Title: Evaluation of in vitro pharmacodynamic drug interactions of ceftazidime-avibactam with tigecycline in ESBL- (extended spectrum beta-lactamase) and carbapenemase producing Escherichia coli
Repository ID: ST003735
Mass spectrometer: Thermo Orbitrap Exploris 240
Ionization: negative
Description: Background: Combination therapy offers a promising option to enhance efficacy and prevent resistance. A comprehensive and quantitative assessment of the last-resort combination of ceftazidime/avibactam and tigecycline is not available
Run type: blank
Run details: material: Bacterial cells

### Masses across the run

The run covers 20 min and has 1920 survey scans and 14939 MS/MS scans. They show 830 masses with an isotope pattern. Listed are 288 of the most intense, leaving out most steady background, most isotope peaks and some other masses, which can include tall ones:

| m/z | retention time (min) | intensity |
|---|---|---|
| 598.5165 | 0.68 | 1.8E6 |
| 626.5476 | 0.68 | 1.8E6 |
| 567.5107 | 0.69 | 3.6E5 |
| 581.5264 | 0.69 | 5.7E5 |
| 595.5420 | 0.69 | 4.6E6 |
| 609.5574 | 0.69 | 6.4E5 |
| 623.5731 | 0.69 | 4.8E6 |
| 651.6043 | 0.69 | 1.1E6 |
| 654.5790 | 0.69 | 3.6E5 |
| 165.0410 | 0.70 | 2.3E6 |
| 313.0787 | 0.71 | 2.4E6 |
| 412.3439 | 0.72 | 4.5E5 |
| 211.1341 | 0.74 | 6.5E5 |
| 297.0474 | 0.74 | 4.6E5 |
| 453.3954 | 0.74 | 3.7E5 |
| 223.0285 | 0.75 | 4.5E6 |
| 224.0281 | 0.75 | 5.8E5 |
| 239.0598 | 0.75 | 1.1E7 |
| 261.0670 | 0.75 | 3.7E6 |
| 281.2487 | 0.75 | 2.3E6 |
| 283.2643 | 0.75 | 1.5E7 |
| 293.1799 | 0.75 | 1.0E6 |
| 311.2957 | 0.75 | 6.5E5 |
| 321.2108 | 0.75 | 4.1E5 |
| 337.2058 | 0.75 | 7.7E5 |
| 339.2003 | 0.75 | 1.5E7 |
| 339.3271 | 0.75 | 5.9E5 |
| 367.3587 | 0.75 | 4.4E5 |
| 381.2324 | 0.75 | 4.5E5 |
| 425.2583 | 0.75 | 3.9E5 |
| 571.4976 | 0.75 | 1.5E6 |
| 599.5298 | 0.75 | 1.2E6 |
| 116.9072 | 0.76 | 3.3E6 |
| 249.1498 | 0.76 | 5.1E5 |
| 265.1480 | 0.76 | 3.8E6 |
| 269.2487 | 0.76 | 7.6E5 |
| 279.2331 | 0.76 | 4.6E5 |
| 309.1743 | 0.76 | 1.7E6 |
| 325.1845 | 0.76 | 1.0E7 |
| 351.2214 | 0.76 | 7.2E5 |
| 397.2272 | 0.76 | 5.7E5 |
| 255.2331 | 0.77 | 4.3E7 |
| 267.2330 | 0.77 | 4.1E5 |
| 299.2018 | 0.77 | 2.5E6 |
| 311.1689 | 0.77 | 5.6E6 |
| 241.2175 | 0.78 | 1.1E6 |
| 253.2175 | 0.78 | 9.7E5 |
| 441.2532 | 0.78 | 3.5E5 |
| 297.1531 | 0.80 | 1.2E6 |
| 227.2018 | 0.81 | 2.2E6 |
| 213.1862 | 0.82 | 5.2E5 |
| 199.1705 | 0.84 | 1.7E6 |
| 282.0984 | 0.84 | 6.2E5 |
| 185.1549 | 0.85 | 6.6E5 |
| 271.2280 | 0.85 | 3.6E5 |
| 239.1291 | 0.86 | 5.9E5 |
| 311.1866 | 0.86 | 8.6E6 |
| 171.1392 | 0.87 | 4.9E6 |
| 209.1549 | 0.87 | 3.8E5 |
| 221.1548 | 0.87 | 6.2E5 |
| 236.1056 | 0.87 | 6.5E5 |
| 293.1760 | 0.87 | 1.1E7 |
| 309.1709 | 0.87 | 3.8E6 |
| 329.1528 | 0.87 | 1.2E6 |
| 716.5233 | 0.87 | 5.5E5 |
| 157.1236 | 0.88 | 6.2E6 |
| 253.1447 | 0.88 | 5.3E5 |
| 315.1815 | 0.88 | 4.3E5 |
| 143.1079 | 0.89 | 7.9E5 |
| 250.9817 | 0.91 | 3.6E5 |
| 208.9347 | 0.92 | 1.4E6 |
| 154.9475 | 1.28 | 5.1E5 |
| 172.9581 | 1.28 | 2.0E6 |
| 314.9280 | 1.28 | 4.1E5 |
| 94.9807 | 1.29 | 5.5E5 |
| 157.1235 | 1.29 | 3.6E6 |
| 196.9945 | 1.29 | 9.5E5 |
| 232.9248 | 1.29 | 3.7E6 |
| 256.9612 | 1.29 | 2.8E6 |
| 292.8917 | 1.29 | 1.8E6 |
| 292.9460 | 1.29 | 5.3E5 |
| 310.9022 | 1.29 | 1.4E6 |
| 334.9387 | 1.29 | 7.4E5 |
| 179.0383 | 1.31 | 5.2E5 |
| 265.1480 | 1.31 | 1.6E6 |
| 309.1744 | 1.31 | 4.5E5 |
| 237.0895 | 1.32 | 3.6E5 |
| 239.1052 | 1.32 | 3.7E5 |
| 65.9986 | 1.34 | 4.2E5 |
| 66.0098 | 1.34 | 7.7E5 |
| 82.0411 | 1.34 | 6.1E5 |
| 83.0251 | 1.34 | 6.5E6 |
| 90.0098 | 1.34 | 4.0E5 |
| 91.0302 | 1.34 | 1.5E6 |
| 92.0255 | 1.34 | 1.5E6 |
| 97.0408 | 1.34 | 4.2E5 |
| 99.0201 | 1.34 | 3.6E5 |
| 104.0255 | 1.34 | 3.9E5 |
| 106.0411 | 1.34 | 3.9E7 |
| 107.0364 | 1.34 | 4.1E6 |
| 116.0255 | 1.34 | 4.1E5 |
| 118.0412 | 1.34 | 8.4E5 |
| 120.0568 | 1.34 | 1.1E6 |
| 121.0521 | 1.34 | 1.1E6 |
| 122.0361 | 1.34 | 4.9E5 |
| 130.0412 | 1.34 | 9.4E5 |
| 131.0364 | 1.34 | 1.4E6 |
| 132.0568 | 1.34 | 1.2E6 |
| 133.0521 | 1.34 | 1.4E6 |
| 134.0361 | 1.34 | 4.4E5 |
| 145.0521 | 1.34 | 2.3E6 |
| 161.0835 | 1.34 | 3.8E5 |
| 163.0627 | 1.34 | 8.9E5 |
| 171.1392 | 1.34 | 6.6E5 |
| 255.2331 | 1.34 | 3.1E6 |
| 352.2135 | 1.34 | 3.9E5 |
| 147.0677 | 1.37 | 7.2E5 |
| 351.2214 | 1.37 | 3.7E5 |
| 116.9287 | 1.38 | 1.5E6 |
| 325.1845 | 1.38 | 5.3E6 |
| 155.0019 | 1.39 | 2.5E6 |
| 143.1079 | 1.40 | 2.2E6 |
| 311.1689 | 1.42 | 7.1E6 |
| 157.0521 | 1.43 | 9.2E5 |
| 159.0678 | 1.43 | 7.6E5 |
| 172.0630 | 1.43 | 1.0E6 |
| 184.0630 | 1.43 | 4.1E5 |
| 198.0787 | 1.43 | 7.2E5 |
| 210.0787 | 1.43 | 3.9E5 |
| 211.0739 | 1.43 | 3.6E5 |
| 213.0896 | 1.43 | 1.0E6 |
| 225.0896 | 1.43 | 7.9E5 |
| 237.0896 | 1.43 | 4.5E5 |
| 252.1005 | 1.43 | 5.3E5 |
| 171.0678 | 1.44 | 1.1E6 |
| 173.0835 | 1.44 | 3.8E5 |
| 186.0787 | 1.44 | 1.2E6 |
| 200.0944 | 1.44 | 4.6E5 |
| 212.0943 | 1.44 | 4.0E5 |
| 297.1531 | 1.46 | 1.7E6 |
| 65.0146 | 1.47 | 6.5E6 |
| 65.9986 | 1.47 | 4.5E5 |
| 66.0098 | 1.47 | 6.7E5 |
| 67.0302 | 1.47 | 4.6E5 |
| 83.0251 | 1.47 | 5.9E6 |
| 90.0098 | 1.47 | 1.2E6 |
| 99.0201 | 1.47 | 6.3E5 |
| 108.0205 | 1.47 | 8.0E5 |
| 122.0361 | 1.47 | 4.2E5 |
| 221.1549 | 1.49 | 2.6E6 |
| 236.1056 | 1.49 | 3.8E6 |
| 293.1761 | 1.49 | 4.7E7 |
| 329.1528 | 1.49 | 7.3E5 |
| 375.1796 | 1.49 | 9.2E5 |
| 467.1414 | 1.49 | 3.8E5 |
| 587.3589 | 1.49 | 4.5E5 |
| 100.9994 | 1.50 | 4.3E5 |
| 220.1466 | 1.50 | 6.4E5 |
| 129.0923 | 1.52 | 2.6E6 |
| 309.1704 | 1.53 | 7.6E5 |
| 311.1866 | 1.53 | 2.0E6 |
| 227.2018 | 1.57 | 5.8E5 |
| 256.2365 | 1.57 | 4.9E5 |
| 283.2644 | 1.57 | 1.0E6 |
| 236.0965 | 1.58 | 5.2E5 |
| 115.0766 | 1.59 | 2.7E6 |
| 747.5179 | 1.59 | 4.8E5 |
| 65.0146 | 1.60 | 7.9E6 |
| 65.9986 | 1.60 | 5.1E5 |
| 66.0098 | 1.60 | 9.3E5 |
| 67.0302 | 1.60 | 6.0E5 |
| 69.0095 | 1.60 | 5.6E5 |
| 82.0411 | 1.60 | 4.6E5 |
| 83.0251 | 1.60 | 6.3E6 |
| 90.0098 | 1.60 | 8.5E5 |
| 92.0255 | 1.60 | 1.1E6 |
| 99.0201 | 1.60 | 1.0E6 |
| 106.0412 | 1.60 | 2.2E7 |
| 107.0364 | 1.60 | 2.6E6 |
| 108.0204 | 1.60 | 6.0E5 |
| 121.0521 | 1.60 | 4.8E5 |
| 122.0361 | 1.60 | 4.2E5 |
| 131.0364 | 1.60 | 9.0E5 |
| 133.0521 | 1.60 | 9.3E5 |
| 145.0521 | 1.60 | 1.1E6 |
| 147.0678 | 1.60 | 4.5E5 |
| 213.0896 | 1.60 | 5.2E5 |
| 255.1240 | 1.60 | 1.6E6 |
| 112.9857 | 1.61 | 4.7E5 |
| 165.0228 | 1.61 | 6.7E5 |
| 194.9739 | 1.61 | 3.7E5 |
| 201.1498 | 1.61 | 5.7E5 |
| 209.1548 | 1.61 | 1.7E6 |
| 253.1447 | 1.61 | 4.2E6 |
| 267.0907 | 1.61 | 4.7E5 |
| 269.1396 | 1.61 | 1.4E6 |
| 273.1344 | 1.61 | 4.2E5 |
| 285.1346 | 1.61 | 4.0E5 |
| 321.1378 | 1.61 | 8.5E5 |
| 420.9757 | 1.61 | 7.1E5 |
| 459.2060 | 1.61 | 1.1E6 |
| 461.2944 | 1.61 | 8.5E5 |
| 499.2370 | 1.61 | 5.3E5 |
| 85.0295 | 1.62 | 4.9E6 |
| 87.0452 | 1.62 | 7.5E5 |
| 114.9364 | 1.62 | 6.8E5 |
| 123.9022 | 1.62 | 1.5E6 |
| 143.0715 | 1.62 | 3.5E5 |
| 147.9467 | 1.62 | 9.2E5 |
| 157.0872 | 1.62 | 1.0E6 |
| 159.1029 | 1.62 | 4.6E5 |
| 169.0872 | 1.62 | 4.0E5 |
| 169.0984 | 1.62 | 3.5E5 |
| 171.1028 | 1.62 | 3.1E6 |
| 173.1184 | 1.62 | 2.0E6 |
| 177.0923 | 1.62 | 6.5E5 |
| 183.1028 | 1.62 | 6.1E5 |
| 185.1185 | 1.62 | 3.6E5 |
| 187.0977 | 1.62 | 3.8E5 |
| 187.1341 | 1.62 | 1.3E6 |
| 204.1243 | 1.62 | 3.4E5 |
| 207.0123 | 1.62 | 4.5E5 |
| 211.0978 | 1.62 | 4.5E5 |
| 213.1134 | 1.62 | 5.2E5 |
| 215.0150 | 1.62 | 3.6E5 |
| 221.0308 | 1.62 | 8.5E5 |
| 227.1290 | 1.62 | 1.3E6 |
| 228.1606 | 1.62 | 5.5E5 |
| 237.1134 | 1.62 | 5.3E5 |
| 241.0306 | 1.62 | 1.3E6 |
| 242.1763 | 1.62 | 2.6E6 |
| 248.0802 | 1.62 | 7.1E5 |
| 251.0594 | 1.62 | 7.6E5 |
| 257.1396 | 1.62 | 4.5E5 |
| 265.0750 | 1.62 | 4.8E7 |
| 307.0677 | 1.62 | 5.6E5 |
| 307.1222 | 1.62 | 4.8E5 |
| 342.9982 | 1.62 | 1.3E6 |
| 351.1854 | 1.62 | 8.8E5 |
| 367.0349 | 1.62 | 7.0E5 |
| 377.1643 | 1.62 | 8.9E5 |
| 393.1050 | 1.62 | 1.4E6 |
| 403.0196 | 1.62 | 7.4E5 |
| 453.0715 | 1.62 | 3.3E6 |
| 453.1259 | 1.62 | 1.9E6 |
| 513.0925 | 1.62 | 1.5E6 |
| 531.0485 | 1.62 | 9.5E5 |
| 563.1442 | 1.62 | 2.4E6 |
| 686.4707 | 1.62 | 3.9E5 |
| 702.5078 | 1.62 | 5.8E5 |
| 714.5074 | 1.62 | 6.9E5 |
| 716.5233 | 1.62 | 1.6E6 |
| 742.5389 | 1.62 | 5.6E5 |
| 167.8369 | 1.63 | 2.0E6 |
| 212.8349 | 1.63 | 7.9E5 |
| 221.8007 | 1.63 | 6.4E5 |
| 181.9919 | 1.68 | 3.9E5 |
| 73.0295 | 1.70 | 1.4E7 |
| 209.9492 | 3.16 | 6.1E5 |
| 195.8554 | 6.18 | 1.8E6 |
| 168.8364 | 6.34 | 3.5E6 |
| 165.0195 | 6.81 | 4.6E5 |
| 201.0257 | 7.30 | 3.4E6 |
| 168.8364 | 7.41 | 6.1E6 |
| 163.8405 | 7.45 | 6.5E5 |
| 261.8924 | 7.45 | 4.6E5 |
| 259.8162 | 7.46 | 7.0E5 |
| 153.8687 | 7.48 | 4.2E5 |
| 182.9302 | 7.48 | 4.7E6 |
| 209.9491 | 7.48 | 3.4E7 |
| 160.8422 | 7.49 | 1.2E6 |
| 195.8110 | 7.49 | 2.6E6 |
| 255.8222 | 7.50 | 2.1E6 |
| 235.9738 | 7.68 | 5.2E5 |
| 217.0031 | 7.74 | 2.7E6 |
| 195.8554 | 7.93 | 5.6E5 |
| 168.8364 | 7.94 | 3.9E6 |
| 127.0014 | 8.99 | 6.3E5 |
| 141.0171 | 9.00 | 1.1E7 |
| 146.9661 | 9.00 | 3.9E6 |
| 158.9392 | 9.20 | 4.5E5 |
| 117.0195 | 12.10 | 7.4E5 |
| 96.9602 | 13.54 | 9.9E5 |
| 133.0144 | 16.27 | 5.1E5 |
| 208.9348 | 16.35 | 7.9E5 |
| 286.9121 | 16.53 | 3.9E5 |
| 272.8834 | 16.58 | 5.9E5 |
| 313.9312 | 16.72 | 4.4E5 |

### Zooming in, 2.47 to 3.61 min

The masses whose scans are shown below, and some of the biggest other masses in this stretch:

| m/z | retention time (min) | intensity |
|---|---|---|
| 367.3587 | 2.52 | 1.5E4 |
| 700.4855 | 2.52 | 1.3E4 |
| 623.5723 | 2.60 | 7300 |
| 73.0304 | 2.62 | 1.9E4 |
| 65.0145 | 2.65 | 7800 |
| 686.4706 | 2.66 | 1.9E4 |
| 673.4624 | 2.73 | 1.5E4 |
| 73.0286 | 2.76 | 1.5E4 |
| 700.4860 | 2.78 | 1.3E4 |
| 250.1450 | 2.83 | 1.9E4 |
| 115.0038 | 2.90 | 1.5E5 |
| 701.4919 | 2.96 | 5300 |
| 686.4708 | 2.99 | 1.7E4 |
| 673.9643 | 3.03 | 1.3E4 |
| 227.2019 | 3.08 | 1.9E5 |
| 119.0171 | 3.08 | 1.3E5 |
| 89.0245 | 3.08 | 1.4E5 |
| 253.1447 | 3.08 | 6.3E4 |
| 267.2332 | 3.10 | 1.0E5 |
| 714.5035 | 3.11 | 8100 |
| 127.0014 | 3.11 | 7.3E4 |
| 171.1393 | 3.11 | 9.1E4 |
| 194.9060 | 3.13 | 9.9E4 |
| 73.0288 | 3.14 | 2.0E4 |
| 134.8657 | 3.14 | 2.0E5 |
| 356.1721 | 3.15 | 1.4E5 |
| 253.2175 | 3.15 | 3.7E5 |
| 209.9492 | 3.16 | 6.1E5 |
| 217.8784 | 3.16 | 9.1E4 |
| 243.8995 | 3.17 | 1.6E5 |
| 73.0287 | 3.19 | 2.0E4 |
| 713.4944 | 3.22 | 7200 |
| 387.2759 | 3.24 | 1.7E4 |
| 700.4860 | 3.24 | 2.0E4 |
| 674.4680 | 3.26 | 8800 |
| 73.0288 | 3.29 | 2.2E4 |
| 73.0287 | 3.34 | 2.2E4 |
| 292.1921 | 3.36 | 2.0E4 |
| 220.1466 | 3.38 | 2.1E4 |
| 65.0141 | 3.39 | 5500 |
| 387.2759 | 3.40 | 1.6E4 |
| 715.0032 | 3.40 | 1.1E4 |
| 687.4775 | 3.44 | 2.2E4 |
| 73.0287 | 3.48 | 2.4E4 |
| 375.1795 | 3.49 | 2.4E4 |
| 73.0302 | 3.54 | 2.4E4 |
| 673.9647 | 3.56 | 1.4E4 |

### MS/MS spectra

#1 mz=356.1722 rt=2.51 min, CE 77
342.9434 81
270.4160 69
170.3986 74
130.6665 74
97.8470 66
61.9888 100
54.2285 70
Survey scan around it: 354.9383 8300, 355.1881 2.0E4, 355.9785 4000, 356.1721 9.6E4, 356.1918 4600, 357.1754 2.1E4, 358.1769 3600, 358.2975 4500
Ion formula probably C17H26NO7-. A better scan would help confirm this. Some main peaks are unassigned, so the spectrum may be mixed.

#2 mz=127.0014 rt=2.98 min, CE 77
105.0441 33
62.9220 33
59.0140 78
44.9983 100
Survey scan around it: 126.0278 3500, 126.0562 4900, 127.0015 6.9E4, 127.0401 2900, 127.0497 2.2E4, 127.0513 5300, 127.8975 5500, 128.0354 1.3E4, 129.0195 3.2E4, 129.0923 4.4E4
Probably not a sample metabolite as such: salt cluster ion, C3H4O4Na-. (p = 0.96)

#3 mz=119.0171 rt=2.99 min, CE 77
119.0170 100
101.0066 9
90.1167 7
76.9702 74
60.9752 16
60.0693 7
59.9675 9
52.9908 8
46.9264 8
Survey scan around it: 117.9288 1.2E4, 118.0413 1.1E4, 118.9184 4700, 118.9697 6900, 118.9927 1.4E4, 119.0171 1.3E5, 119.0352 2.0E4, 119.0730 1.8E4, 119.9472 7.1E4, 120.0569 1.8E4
Precursor loses H2O to 101.0066, C3H6 to 76.9702. Peaks explained: 76.9702 CHO2S-, 60.9752 CHOS-. Ion formula probably C4H7O2S-. (p = 0.51) Class: Sulfonyls.

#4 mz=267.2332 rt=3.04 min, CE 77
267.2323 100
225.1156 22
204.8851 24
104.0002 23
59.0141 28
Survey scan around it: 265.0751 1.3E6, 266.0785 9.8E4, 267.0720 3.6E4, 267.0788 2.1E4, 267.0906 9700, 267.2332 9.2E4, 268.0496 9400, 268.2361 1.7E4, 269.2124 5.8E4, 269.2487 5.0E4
Ion formula probably C17H31O2-. A better scan would help confirm this.

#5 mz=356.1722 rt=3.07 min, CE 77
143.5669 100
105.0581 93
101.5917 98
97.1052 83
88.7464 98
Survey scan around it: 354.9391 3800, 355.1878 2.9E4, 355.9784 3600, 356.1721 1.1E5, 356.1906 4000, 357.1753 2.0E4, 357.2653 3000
Ion formula probably C17H26NO7-. A better scan would help confirm this. Some main peaks are unassigned, so the spectrum may be mixed.

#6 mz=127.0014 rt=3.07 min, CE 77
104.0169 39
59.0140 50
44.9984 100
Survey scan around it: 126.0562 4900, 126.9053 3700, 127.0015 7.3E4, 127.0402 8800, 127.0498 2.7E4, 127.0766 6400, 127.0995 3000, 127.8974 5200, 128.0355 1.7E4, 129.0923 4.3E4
Probably not a sample metabolite as such: salt cluster ion, C3H4O4Na-. (p = 0.96)

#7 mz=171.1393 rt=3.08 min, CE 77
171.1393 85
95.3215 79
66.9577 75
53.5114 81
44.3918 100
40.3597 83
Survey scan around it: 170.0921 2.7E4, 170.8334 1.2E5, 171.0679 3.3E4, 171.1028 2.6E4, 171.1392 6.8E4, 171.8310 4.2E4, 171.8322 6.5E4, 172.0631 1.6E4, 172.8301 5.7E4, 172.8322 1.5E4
Composition C10H19O2-; not identified further. A better scan would help confirm this. Some main peaks are unassigned, so the spectrum may be mixed. The spectrum may be mixed.

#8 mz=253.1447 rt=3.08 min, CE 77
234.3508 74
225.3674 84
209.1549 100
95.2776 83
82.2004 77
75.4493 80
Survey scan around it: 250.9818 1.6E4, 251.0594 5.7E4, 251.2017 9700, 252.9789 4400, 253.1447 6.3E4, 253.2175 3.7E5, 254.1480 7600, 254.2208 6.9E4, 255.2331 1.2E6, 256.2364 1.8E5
Precursor loses CO2 to 209.1549. Composition C14H21O4-; not identified further. A better scan would help confirm this. The spectrum may be mixed.

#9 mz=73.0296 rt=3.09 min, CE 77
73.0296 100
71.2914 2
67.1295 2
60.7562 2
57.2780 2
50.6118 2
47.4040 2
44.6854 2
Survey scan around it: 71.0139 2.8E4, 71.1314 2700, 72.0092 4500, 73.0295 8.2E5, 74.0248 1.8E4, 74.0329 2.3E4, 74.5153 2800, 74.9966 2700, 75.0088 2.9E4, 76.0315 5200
Composition C3H5O2-; not identified further. A better scan would help confirm this.

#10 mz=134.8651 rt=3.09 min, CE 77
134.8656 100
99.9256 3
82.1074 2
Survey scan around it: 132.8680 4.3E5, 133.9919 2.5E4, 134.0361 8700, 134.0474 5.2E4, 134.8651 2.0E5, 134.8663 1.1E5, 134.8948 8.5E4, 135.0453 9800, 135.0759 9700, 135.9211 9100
Reads as inorganic or metal-containing ion. A better scan would help confirm this. (p = 0.78) The spectrum may be mixed.

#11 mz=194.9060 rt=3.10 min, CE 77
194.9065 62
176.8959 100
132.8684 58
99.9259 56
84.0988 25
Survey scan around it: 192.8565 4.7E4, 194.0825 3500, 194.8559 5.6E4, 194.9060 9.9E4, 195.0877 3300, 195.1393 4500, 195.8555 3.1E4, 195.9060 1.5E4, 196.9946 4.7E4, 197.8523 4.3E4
Reads as inorganic or metal-containing ion. A better scan would help confirm this. (p = 0.78)

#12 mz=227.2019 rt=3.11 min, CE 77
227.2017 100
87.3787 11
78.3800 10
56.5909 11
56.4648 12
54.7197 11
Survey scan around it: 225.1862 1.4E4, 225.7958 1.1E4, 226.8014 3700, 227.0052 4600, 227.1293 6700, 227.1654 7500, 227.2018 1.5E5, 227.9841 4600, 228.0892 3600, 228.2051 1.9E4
Composition C14H27O2-; not identified further. A better scan would help confirm this.

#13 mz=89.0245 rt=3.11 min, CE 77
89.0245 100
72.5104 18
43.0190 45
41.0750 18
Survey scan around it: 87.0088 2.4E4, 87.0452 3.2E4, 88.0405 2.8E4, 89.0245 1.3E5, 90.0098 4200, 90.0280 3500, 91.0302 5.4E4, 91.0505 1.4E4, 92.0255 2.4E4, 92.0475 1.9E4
Precursor loses CH2O2 to 43.0190. Composition C3H5O3-; not identified further. A better scan would help confirm this. (p = 0.98)

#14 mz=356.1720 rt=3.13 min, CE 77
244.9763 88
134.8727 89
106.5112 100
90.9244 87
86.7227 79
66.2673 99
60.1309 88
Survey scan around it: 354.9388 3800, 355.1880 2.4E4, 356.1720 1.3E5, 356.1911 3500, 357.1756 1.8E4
Ion formula probably C17H26NO7-. A better scan would help confirm this. Some main peaks are unassigned, so the spectrum may be mixed.

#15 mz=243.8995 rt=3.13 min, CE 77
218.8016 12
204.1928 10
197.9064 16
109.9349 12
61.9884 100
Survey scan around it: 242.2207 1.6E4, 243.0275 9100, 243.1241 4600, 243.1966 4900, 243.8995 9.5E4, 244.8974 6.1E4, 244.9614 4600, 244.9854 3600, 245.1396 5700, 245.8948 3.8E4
Reads as inorganic or metal-containing ion. A better scan would help confirm this. (p = 0.78)

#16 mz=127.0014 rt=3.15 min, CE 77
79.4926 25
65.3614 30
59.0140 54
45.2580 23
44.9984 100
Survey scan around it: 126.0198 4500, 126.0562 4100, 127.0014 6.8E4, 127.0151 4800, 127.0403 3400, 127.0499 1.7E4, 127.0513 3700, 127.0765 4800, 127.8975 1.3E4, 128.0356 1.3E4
Probably not a sample metabolite as such: salt cluster ion, C3H4O4Na-. (p = 0.97)

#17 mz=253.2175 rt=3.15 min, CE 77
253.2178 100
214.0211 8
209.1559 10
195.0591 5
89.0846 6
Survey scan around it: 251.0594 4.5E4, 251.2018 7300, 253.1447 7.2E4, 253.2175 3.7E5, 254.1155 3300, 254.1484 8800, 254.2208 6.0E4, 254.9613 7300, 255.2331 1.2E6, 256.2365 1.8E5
Composition C16H29O2-; not identified further. A better scan would help confirm this.

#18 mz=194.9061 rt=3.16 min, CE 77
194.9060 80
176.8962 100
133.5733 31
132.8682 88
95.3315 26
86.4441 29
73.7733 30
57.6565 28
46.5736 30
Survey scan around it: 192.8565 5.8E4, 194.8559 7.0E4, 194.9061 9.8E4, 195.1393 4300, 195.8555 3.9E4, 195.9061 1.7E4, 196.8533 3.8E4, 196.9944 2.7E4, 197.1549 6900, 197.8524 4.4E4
Reads as inorganic or metal-containing ion. A better scan would help confirm this. (p = 0.78)

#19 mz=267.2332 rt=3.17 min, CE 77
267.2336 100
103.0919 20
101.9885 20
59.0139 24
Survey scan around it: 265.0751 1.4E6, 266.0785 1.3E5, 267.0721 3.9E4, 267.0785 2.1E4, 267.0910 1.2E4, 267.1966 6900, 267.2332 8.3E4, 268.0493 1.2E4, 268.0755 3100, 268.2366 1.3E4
Composition C17H31O2-; not identified further. A better scan would help confirm this.

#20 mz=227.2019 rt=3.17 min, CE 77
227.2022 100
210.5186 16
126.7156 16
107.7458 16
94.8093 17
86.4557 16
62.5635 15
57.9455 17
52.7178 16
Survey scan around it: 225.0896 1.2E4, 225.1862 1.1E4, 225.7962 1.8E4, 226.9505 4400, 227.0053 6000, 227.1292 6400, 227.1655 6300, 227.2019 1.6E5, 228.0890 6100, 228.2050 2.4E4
Ion formula probably C14H27O2-. A better scan would help confirm this. Some main peaks are unassigned, so the spectrum may be mixed.

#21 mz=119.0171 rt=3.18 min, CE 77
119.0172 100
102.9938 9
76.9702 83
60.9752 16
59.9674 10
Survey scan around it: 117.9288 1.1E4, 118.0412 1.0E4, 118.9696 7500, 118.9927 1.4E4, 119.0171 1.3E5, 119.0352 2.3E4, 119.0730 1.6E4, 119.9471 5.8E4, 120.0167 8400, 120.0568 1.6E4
Precursor loses C3H6 to 76.9702. Assigned ions: 76.9702 CHO2S-, 60.9752 CHOS-. Ion formula probably C4H7O2S-. (p = 0.51) Class: Sulfonyls.

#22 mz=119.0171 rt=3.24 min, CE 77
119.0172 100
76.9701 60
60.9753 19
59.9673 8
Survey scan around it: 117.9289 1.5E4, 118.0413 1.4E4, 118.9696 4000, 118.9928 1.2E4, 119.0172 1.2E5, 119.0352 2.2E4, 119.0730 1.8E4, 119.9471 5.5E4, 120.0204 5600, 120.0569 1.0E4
Precursor loses C3H6 to 76.9701. Assigned product ions: 76.9701 CHO2S-, 60.9753 CHOS-. Ion formula probably C4H7O2S-. (p = 0.51) Class: Sulfonyls.

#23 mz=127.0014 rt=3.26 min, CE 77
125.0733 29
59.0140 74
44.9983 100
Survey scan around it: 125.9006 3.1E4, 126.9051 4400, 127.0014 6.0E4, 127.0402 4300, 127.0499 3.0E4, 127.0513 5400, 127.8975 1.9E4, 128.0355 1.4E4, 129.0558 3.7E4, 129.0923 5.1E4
Probably not a sample metabolite as such: salt cluster ion, C3H4O4Na-. (p = 0.96)

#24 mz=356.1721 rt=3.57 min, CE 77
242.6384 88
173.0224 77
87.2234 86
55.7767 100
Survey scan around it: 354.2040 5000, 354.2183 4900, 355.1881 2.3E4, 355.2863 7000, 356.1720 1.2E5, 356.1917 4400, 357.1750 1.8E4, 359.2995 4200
Ion formula probably C17H26NO7-. A better scan would help confirm this. Some main peaks are unassigned, so the spectrum may be mixed.

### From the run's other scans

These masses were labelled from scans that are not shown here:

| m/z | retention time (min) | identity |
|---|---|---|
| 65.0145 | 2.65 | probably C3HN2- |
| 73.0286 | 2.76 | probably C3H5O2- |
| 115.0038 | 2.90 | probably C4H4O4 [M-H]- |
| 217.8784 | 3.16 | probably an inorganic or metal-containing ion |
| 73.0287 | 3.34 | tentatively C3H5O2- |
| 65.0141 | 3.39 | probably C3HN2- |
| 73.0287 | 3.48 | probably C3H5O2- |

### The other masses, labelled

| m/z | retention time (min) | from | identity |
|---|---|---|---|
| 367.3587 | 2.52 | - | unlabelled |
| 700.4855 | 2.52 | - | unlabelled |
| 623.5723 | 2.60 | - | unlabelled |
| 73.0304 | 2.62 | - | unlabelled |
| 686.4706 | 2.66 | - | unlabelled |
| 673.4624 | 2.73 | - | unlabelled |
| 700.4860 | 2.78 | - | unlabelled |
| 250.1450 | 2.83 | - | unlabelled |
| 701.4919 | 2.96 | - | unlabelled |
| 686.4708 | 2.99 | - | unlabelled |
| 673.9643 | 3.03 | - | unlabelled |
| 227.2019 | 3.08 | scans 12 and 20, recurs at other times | probably C14H27O2- (perhaps background, or a peak's tail) |
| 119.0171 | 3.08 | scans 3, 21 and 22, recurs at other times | tentatively C4H7O2S- (perhaps background, or a peak's tail) |
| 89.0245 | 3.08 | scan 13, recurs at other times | probably C3H5O3- (perhaps background, or a peak's tail) |
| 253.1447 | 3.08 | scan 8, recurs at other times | probably C14H21O4- (the spectrum may be mixed) (perhaps background, or a peak's tail) |
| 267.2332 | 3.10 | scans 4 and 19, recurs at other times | tentatively C17H31O2- (perhaps background, or a peak's tail) |
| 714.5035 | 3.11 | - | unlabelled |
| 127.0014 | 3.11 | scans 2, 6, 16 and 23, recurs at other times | probably a salt cluster ion (perhaps background, or a peak's tail) |
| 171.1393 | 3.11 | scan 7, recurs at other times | probably C10H19O2- (the spectrum may be mixed) (perhaps background, or a peak's tail) |
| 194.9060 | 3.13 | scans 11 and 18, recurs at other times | probably an inorganic or metal-containing ion (perhaps background, or a peak's tail) |
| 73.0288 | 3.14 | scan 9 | probably C3H5O2- |
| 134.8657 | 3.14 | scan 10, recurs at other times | probably an inorganic or metal-containing ion (perhaps background, or a peak's tail) |
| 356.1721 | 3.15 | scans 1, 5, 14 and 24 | tentatively C17H26NO7- (the spectrum may be mixed) |
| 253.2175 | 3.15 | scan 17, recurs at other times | probably C16H29O2- (perhaps background, or a peak's tail) |
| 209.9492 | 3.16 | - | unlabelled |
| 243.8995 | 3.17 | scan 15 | probably an inorganic or metal-containing ion |
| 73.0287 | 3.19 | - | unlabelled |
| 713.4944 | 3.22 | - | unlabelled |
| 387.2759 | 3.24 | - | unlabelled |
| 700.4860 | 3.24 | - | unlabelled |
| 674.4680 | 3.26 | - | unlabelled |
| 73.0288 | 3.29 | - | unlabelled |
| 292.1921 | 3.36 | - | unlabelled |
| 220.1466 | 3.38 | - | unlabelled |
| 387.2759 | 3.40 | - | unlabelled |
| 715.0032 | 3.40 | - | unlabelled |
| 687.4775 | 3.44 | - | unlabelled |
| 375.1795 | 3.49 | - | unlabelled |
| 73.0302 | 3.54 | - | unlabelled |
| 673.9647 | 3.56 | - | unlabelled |